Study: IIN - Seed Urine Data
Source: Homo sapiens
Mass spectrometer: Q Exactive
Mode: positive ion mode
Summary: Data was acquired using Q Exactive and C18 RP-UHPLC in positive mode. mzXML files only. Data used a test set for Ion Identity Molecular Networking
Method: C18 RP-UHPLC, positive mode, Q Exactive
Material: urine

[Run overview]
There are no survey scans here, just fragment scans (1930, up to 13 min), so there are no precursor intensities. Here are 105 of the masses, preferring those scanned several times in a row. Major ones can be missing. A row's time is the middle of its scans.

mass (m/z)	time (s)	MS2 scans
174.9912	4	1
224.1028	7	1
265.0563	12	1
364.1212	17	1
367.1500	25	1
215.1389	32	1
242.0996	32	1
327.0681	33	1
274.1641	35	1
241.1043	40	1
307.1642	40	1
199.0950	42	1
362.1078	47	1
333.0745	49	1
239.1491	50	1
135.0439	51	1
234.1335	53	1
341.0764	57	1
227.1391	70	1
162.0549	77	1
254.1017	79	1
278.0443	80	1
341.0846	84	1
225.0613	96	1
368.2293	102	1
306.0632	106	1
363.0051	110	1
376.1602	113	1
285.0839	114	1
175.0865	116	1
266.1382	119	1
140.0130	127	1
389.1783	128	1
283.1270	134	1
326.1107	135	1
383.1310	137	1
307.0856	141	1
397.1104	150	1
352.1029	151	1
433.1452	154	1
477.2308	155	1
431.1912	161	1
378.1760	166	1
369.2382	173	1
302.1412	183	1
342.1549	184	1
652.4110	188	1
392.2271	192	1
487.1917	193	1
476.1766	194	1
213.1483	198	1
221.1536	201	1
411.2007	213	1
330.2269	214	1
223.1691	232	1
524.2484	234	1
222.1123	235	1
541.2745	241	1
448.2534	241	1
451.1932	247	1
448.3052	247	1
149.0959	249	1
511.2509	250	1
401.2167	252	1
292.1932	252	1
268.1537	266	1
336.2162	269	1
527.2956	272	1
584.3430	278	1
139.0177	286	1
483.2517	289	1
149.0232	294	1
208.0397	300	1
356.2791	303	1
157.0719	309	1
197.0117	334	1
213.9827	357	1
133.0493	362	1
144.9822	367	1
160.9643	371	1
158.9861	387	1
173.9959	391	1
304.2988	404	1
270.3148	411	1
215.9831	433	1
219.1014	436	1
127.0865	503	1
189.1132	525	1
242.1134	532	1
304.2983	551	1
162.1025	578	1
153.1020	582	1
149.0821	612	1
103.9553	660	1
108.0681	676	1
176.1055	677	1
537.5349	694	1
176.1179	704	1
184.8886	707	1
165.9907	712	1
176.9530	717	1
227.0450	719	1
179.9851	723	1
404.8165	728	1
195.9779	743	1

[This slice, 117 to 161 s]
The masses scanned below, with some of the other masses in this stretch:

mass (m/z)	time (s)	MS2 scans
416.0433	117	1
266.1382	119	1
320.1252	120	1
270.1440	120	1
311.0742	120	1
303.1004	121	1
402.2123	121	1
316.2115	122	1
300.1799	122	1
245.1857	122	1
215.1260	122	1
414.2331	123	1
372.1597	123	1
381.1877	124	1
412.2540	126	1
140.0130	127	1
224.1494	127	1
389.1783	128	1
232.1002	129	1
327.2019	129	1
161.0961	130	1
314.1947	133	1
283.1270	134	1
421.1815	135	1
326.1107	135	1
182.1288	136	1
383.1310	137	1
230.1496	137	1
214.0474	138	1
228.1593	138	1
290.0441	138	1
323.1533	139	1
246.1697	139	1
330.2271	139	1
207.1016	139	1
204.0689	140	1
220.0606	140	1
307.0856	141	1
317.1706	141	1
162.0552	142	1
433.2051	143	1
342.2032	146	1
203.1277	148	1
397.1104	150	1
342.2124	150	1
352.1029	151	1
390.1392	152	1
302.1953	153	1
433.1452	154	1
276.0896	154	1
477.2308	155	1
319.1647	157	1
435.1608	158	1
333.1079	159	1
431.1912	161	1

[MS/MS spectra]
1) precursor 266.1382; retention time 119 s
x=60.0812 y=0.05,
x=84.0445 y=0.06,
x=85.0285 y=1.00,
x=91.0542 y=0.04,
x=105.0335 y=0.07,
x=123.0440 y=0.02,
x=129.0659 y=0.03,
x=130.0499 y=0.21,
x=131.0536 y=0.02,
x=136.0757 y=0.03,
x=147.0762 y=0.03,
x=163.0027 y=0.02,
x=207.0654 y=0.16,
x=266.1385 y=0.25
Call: Formula C14H20NO4, ion [M]+. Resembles Benzoyl-carnitine (O=C(O)CC(C[N+](C)(C)C)OC(=O)c1ccccc1) but not peak for peak; possibly an isomer.
Peaks:
- 266.1385 C14H20NO4+ precursor
- 207.0654 C11H11O4+ (C3H9N lost)
- 123.0440 C7H7O2+
- 105.0335 C7H5O+
- 85.0285 C4H5O2+
- 60.0812 C3H10N+

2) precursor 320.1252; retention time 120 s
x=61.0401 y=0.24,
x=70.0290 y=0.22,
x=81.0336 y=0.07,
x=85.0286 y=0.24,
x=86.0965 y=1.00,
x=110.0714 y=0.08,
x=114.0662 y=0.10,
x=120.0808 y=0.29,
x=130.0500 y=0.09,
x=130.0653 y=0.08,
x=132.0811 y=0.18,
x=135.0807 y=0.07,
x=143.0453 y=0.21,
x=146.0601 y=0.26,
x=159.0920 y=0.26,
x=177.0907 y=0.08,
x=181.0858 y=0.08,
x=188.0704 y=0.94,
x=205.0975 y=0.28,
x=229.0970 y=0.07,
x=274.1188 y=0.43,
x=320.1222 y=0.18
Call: Ion C15H18N3O5+, likely [M+H]+ of C15H17N3O5; structure open. Estimated probability 0.96. Class: Carboxylic acids and derivatives.
Possible structures for C15H17N3O5 [M+H]+ (probability):
- aspartyltryptophan, NC(CC(=O)O)C(=O)NC(Cc1c[nH]c2ccccc12)C(=O)O (0.44)
- none of these (0.56)
Peaks:
- 320.1222 C15H18N3O5+ precursor
- 274.1188 C14H16N3O3+ (CH2O2 lost)
- 229.0970 C13H13N2O2+ (C2H5NO3 lost)
- 205.0975 C11H13N2O2+
- 188.0704 C11H10NO2+
- 181.0858 C10H13O3+
- 177.0907 C11H13O2+
- 159.0920 C10H11N2+
- 146.0601 C9H8NO+
- 143.0453 C5H7N2O3+
- 135.0807 C9H11O+
- 132.0811 C9H10N+
- 130.0653 C9H8N+
- 130.0500 C5H8NO3+
- 120.0808 C8H10N+
- 114.0662 C4H8N3O+
- 110.0714 C5H8N3+
- 86.0965 C5H12N+
- 85.0286 C4H5O2+
- 81.0336 C5H5O+
- 70.0290 C3H4NO+

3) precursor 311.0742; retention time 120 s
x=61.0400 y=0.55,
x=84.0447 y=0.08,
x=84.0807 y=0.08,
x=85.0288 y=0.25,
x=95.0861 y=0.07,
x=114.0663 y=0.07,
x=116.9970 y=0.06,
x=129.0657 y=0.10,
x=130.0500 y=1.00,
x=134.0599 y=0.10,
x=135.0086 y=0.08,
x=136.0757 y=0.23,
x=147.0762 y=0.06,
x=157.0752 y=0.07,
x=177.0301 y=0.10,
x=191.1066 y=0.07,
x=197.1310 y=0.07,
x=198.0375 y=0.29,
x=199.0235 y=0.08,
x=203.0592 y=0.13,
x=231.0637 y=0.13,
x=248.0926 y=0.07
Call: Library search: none. Formula: undetermined. By mass alone: 157.0752 C10H9N2+, 147.0762 C5H11N2O3+, 136.0757 C8H10NO+, 130.0500 C5H8NO3+, 129.0657 C5H9N2O2+, 114.0663 C4H8N3O+, 95.0861 C7H11+, 85.0288 C4H5O2+, 84.0807 C5H10N+, 84.0447 C4H6NO+.

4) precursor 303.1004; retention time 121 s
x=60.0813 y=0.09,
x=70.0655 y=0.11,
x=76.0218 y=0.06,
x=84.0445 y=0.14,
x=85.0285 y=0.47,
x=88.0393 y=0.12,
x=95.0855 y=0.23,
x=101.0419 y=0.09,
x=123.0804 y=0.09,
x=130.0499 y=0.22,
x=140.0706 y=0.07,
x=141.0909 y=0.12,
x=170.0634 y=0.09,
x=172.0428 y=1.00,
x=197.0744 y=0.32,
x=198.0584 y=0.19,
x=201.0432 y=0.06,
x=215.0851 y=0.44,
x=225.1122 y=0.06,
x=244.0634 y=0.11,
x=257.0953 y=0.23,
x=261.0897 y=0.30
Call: Ion C12H19N2O5S+, likely [M+H]+ of C12H18N2O5S; structure open. Estimated probability 0.88. Class: Carboxylic acids and derivatives.
Peaks:
- 261.0897 C10H17N2O4S+ (C2H2O lost)
- 257.0953 C11H17N2O3S+ (CH2O2 lost)
- 244.0634 C10H14NO4S+ (C2H5NO lost)
- 225.1122 C12H17O4+ (H2N2OS lost)
- 215.0851 C9H15N2O2S+ (C3H4O3 lost)
- 198.0584 C9H12NO2S+
- 197.0744 C9H13N2OS+
- 172.0428 C7H10NO2S+
- 170.0634 C8H12NOS+
- 141.0909 C8H13O2+
- 140.0706 C7H10NO2+
- 130.0499 C5H8NO3+
- 123.0804 C8H11O+
- 101.0419 C5H9S+
- 95.0855 C7H11+
- 88.0393 C3H6NO2+
- 85.0285 C4H5O2+
- 84.0445 C4H6NO+
- 76.0218 C2H6NS+
- 70.0655 C4H8N+
- 60.0813 C3H10N+

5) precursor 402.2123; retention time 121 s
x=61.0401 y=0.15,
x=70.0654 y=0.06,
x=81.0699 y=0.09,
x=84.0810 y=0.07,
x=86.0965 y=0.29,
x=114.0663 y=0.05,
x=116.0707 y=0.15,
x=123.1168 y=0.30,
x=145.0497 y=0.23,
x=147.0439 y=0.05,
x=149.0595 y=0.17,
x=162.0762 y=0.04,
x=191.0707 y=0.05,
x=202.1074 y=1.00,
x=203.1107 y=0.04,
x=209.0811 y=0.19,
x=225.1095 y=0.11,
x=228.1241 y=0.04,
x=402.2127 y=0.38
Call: Ion C19H32NO8+, likely [M+H]+ of C19H31NO8; structure open. Estimated probability 0.92. Class: Carboxylic acids and derivatives.
Possible structures for C19H31NO8 [M+H]+ (probability):
- CC1(C)CC(OC(=O)CCC(=O)O)CC(C)(C)N1CCOC(=O)CCC(=O)O (in silico) (0.22)
- none of these (0.78)
Peaks:
- 402.2127 C19H32NO8+ precursor
- 209.0811 C11H13O4+
- 202.1074 C9H16NO4+
- 191.0707 C11H11O3+
- 162.0762 C6H12NO4+
- 149.0595 C9H9O2+
- 147.0439 C9H7O2+
- 145.0497 C6H9O4+
- 123.1168 C9H15+
- 116.0707 C5H10NO2+
- 86.0965 C5H12N+
- 84.0810 C5H10N+
- 81.0699 C6H9+
- 70.0654 C4H8N+

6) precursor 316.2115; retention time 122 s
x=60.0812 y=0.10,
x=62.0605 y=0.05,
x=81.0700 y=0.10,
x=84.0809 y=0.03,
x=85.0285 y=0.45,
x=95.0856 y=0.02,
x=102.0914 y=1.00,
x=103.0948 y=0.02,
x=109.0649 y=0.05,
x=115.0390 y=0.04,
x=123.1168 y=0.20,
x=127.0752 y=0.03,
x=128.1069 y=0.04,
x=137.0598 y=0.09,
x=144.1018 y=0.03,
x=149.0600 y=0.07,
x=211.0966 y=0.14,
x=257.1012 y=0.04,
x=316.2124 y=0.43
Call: CAR 9:1;O, C16H29NO5, [M+H]+; acylcarnitine by its class-specific fragments.
Peaks:
- 316.2124 C16H30NO5+ precursor
- 149.0600 C9H9O2+
- 137.0598 C8H9O2+
- 123.1168 C9H15+
- 115.0390 C5H7O3+
- 109.0649 C7H9O+
- 102.0914 C5H12NO+
- 85.0285 C4H5O2+
- 81.0700 C6H9+
- 62.0605 C2H8NO+
- 60.0812 C3H10N+

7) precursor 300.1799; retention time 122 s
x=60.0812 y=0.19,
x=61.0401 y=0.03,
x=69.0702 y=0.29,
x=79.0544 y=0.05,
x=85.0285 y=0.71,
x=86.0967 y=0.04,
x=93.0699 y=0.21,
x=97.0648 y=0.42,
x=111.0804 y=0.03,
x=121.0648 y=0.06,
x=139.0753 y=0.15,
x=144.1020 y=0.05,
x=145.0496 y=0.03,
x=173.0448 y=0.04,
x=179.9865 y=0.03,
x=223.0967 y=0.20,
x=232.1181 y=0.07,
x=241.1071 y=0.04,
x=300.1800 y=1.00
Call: acylcarnitine; CAR 8:2;O; C15H25NO5; [M+H]+. The places of the oxygens and of any double bond are not determined.
Peaks:
- 300.1800 C15H26NO5+ precursor
- 241.1071 C12H17O5+ (C3H9N lost)
- 232.1181 C10H18NO5+ (C5H8 lost)
- 223.0967 C12H15O4+
- 173.0448 C7H9O5+
- 144.1020 C7H14NO2+
- 139.0753 C8H11O2+
- 121.0648 C8H9O+
- 111.0804 C7H11O+
- 97.0648 C6H9O+
- 93.0699 C7H9+
- 86.0967 C5H12N+
- 85.0285 C4H5O2+
- 79.0544 C6H7+
- 69.0702 C5H9+
- 60.0812 C3H10N+

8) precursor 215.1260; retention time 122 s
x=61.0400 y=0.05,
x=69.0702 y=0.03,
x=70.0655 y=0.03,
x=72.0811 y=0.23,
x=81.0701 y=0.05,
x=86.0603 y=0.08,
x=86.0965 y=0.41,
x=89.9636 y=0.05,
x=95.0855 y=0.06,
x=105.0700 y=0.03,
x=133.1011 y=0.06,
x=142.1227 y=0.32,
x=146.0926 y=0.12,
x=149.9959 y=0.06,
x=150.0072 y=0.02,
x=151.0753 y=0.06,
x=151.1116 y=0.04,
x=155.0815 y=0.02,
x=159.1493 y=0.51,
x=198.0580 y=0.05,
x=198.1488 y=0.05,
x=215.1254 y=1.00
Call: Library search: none. Formula: undetermined. By mass alone: 151.1116 C10H15O+, 142.1227 C8H16NO+, 95.0855 C7H11+, 86.0965 C5H12N+, 81.0701 C6H9+, 72.0811 C4H10N+, 70.0655 C4H8N+.

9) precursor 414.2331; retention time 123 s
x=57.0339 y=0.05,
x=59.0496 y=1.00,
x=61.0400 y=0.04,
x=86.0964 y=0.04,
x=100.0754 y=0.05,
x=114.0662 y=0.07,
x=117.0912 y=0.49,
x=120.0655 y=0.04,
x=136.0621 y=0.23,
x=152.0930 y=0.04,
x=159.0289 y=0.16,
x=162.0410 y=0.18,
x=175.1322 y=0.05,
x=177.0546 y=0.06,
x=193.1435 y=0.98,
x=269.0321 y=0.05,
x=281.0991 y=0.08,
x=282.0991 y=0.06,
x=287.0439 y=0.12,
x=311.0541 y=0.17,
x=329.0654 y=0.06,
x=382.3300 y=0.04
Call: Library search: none. Formula candidates: C17H36NO10+ 0.46. By mass alone: 162.0410 C6H4N5O+, 159.0289 C6H7O5+, 117.0912 C6H13O2+, 114.0662 C4H8N3O+, 100.0754 C5H10NO+, 59.0496 C3H7O+.

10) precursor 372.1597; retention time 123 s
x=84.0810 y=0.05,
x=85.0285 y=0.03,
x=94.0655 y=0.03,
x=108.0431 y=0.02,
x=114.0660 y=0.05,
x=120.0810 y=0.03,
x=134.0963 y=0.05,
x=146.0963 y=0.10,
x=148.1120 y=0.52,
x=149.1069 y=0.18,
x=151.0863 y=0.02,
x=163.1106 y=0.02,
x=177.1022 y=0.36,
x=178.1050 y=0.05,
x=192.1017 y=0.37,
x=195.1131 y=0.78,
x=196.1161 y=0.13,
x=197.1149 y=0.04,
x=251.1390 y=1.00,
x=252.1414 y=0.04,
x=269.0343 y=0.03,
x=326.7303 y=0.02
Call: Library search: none. Formula: undetermined. By mass alone: 149.1069 C9H13N2+, 148.1120 C10H14N+, 146.0963 C10H12N+, 114.0660 C4H8N3O+, 84.0810 C5H10N+.

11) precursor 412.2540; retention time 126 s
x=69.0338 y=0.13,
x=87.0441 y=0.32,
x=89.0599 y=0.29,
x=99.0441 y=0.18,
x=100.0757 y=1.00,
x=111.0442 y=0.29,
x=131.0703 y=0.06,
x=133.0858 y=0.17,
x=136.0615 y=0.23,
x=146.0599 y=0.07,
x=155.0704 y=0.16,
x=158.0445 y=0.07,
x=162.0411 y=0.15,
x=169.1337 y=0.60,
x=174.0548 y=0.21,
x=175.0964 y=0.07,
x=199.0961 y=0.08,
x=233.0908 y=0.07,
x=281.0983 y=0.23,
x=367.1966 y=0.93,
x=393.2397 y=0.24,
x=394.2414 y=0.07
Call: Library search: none. Formula: undetermined. Losses from the precursor: C2H7N to 367.1966. By mass alone: 169.1337 C9H17N2O+, 162.0411 C6H4N5O+, 155.0704 C8H11O3+, 136.0615 C5H6N5+, 133.0858 C6H13O3+, 131.0703 C6H11O3+, 111.0442 C6H7O2+, 100.0757 C5H10NO+, 99.0441 C5H7O2+, 89.0599 C4H9O2+, 87.0441 C4H7O2+, 69.0338 C4H5O+.

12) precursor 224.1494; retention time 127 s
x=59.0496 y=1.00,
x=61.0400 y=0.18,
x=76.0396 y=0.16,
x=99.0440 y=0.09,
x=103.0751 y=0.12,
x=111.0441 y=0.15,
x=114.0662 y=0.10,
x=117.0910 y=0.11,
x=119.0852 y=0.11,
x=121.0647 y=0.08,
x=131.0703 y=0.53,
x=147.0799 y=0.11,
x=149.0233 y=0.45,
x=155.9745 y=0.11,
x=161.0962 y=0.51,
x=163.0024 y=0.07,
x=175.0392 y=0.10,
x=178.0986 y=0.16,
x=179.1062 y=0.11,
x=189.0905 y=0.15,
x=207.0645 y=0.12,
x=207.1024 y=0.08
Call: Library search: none. Formula: undetermined. By mass alone: 117.0910 C6H13O2+, 114.0662 C4H8N3O+, 76.0396 C2H6NO2+, 59.0496 C3H7O+.

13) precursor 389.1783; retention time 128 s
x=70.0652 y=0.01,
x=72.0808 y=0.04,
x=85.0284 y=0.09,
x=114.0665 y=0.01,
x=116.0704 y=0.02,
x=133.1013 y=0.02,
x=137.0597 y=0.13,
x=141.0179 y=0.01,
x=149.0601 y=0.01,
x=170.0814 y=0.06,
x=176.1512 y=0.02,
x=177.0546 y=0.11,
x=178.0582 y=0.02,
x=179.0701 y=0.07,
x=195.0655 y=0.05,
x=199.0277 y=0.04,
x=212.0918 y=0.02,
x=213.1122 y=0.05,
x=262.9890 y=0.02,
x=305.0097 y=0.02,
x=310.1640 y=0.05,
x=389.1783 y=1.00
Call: Tentative composition C16H30NaO9+. Another ion of the same compound would help confirm this. Estimated probability 0.77.
Peaks:
- 389.1783 C16H30NaO9+ precursor
- 213.1122 C11H17O4+
- 195.0655 C10H11O4+
- 179.0701 C10H11O3+
- 177.0546 C10H9O3+
- 149.0601 C9H9O2+
- 141.0179 C6H5O4+
- 137.0597 C8H9O2+
- 133.1013 C10H13+
- 85.0284 C4H5O2+

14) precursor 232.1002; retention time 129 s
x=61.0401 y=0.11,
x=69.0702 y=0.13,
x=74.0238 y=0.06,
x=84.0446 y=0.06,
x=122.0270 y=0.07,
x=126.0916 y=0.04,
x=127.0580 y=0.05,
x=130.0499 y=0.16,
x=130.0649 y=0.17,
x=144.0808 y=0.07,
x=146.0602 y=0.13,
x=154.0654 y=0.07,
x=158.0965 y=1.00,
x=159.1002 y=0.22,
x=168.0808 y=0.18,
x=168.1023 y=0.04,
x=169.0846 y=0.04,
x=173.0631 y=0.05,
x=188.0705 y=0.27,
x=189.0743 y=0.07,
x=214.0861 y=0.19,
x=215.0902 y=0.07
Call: Ion formula C10H18NO3S+; adduct and structure open. A better scan would help confirm this.

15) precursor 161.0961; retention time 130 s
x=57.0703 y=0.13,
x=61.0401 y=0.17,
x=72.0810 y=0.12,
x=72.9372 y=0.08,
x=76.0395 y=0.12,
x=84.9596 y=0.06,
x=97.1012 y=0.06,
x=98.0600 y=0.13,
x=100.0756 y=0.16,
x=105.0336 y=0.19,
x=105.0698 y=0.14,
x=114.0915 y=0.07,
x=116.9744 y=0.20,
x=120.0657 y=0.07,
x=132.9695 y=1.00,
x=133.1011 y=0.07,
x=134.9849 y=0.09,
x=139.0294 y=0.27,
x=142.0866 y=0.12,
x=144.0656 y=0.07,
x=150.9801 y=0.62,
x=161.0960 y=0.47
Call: Tentative composition C11H13O+. Much of the strong signal is not assigned to this ion.

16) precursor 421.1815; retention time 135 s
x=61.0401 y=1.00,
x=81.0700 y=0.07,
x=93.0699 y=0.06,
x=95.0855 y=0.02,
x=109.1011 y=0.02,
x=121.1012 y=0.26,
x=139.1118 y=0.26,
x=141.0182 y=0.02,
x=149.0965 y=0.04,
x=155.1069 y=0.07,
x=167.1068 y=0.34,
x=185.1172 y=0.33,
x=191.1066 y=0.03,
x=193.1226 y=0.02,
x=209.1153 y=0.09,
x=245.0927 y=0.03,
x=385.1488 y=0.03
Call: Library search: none. Formula: undetermined. By mass alone: 155.1069 C9H15O2+, 139.1118 C9H15O+, 121.1012 C9H13+, 93.0699 C7H9+, 81.0700 C6H9+.

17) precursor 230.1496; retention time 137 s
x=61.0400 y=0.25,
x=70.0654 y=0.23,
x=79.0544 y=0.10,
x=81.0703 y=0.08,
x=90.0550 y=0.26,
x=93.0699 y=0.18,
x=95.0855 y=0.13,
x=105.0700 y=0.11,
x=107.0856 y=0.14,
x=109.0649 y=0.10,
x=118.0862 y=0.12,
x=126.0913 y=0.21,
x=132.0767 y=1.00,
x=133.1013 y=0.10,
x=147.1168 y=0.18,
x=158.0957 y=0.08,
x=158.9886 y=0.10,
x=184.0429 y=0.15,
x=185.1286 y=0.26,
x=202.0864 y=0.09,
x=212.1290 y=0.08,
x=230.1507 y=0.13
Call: Ion C10H20N3O3+, likely [M+H]+ of C10H19N3O3; structure open. A better scan would help confirm this. Estimated probability 0.91.
Peaks:
- 230.1507 C10H20N3O3+ precursor
- 185.1286 C9H17N2O2+ (CH3NO lost)
- 132.0767 C4H10N3O2+ (C6H10O lost)
- 126.0913 C7H12NO+
- 118.0862 C5H12NO2+
- 109.0649 C7H9O+
- 107.0856 C8H11+
- 105.0700 C8H9+
- 95.0855 C7H11+
- 93.0699 C7H9+
- 90.0550 C3H8NO2+
- 81.0703 C6H9+
- 79.0544 C6H7+
- 70.0654 C4H8N+

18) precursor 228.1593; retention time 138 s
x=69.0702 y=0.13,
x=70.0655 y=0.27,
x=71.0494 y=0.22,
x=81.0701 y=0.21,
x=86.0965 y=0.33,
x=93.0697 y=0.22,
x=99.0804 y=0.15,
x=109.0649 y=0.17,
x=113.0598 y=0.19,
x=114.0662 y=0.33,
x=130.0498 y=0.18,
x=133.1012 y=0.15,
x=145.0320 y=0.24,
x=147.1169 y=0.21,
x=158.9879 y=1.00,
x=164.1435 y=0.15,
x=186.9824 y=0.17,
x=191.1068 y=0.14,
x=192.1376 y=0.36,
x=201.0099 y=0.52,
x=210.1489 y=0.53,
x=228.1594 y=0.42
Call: Ion formula C12H22NO3+; adduct and structure open. Estimated probability 0.97.
Peaks:
- 228.1594 C12H22NO3+ precursor
- 210.1489 C12H20NO2+ (H2O lost)
- 192.1376 C12H18NO+ (2 H2O lost)
- 164.1435 C11H18N+ (CH2O2 + H2O lost)
- 147.1169 C11H15+
- 133.1012 C10H13+
- 130.0498 C5H8NO3+ (C7H14 lost)
- 113.0598 C6H9O2+
- 109.0649 C7H9O+
- 99.0804 C6H11O+
- 93.0697 C7H9+
- 86.0965 C5H12N+
- 81.0701 C6H9+
- 71.0494 C4H7O+
- 70.0655 C4H8N+
- 69.0702 C5H9+

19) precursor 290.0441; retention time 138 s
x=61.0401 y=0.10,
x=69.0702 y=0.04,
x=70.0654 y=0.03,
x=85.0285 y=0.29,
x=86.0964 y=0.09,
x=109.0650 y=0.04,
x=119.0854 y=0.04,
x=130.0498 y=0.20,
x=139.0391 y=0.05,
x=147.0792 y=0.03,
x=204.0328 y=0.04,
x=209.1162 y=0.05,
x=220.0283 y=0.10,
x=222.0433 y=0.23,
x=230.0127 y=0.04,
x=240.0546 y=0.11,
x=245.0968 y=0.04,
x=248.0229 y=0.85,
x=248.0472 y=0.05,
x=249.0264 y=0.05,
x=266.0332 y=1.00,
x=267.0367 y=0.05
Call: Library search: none. Formula: undetermined. By mass alone: 139.0391 C7H7O3+, 130.0498 C5H8NO3+, 86.0964 C5H12N+, 85.0285 C4H5O2+.

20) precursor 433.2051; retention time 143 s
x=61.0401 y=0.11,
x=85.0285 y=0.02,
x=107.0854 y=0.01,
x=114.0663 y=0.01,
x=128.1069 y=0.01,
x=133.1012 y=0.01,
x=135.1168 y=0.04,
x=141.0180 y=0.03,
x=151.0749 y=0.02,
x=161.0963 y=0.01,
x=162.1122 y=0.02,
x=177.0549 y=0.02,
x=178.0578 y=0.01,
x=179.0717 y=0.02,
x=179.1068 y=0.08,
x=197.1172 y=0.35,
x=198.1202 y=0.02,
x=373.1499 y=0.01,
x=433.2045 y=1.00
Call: Ion C18H34NaO10+, likely [M+Na]+ of C18H34O10; structure open. Another ion of the same compound would help confirm this. Estimated probability 0.72.
Peaks:
- 433.2045 C18H34NaO10+ precursor
- 197.1172 C11H17O3+
- 179.1068 C11H15O2+
- 177.0549 C10H9O3+
- 161.0963 C11H13O+
- 151.0749 C9H11O2+
- 141.0180 C6H5O4+
- 135.1168 C10H15+
- 85.0285 C4H5O2+

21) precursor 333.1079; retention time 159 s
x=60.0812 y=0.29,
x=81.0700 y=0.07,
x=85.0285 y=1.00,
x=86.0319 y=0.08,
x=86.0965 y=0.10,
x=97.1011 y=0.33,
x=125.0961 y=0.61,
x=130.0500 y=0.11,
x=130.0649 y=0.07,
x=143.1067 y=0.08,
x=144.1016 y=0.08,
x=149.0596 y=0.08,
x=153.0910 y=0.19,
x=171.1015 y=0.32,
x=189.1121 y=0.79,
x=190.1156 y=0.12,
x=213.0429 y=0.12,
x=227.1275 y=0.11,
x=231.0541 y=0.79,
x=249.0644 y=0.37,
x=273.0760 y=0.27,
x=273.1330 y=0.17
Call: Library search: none. Formula: undetermined. By mass alone: 171.1015 C9H15O3+, 143.1067 C8H15O2+, 130.0649 C9H8N+, 130.0500 C5H8NO3+, 125.0961 C8H13O+, 97.1011 C7H13+, 86.0965 C5H12N+, 85.0285 C4H5O2+, 81.0700 C6H9+, 60.0812 C3H10N+.

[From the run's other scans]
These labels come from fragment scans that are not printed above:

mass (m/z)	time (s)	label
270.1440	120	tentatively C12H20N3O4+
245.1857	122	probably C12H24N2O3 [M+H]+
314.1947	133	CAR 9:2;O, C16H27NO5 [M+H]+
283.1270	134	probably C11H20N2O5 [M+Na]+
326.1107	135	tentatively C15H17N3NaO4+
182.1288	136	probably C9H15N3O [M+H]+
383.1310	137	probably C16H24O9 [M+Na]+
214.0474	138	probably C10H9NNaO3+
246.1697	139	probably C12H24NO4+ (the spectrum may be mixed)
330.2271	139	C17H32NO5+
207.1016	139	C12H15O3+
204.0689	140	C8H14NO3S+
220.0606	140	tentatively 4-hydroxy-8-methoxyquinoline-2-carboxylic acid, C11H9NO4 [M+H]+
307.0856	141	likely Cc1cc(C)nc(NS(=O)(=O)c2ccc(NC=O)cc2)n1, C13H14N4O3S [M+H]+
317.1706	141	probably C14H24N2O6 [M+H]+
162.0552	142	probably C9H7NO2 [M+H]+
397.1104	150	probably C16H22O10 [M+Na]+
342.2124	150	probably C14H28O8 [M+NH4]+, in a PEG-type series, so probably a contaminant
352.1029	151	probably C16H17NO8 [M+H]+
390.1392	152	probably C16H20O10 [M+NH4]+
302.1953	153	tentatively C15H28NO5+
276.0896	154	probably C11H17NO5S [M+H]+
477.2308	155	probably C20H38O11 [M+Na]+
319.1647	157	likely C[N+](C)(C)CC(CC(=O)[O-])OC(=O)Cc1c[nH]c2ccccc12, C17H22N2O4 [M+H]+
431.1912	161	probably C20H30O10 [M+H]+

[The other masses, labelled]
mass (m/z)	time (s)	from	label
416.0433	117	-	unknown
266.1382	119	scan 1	tentatively Benzoyl-carnitine or an isomer, C14H20NO4 [M]+
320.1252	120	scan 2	probably C15H17N3O5 [M+H]+
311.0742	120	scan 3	unknown
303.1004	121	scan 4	probably C12H18N2O5S [M+H]+
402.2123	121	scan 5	probably C19H31NO8 [M+H]+
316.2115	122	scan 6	CAR 9:1;O, C16H29NO5 [M+H]+
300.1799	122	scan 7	CAR 8:2;O, C15H25NO5 [M+H]+
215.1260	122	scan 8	unknown
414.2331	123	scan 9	unknown
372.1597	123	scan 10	unknown
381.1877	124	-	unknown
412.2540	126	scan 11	unknown
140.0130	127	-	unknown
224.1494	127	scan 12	unknown
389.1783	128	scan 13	tentatively C16H30NaO9+
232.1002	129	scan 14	probably C10H18NO3S+
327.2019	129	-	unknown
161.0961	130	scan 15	tentatively C11H13O+ (the spectrum may be mixed)
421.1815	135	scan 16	unknown
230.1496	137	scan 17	probably C10H19N3O3 [M+H]+
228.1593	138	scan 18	C12H22NO3+
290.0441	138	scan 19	unknown
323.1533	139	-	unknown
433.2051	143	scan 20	probably C18H34O10 [M+Na]+
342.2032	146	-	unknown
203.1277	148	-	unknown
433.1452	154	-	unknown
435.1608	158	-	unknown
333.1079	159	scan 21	unknown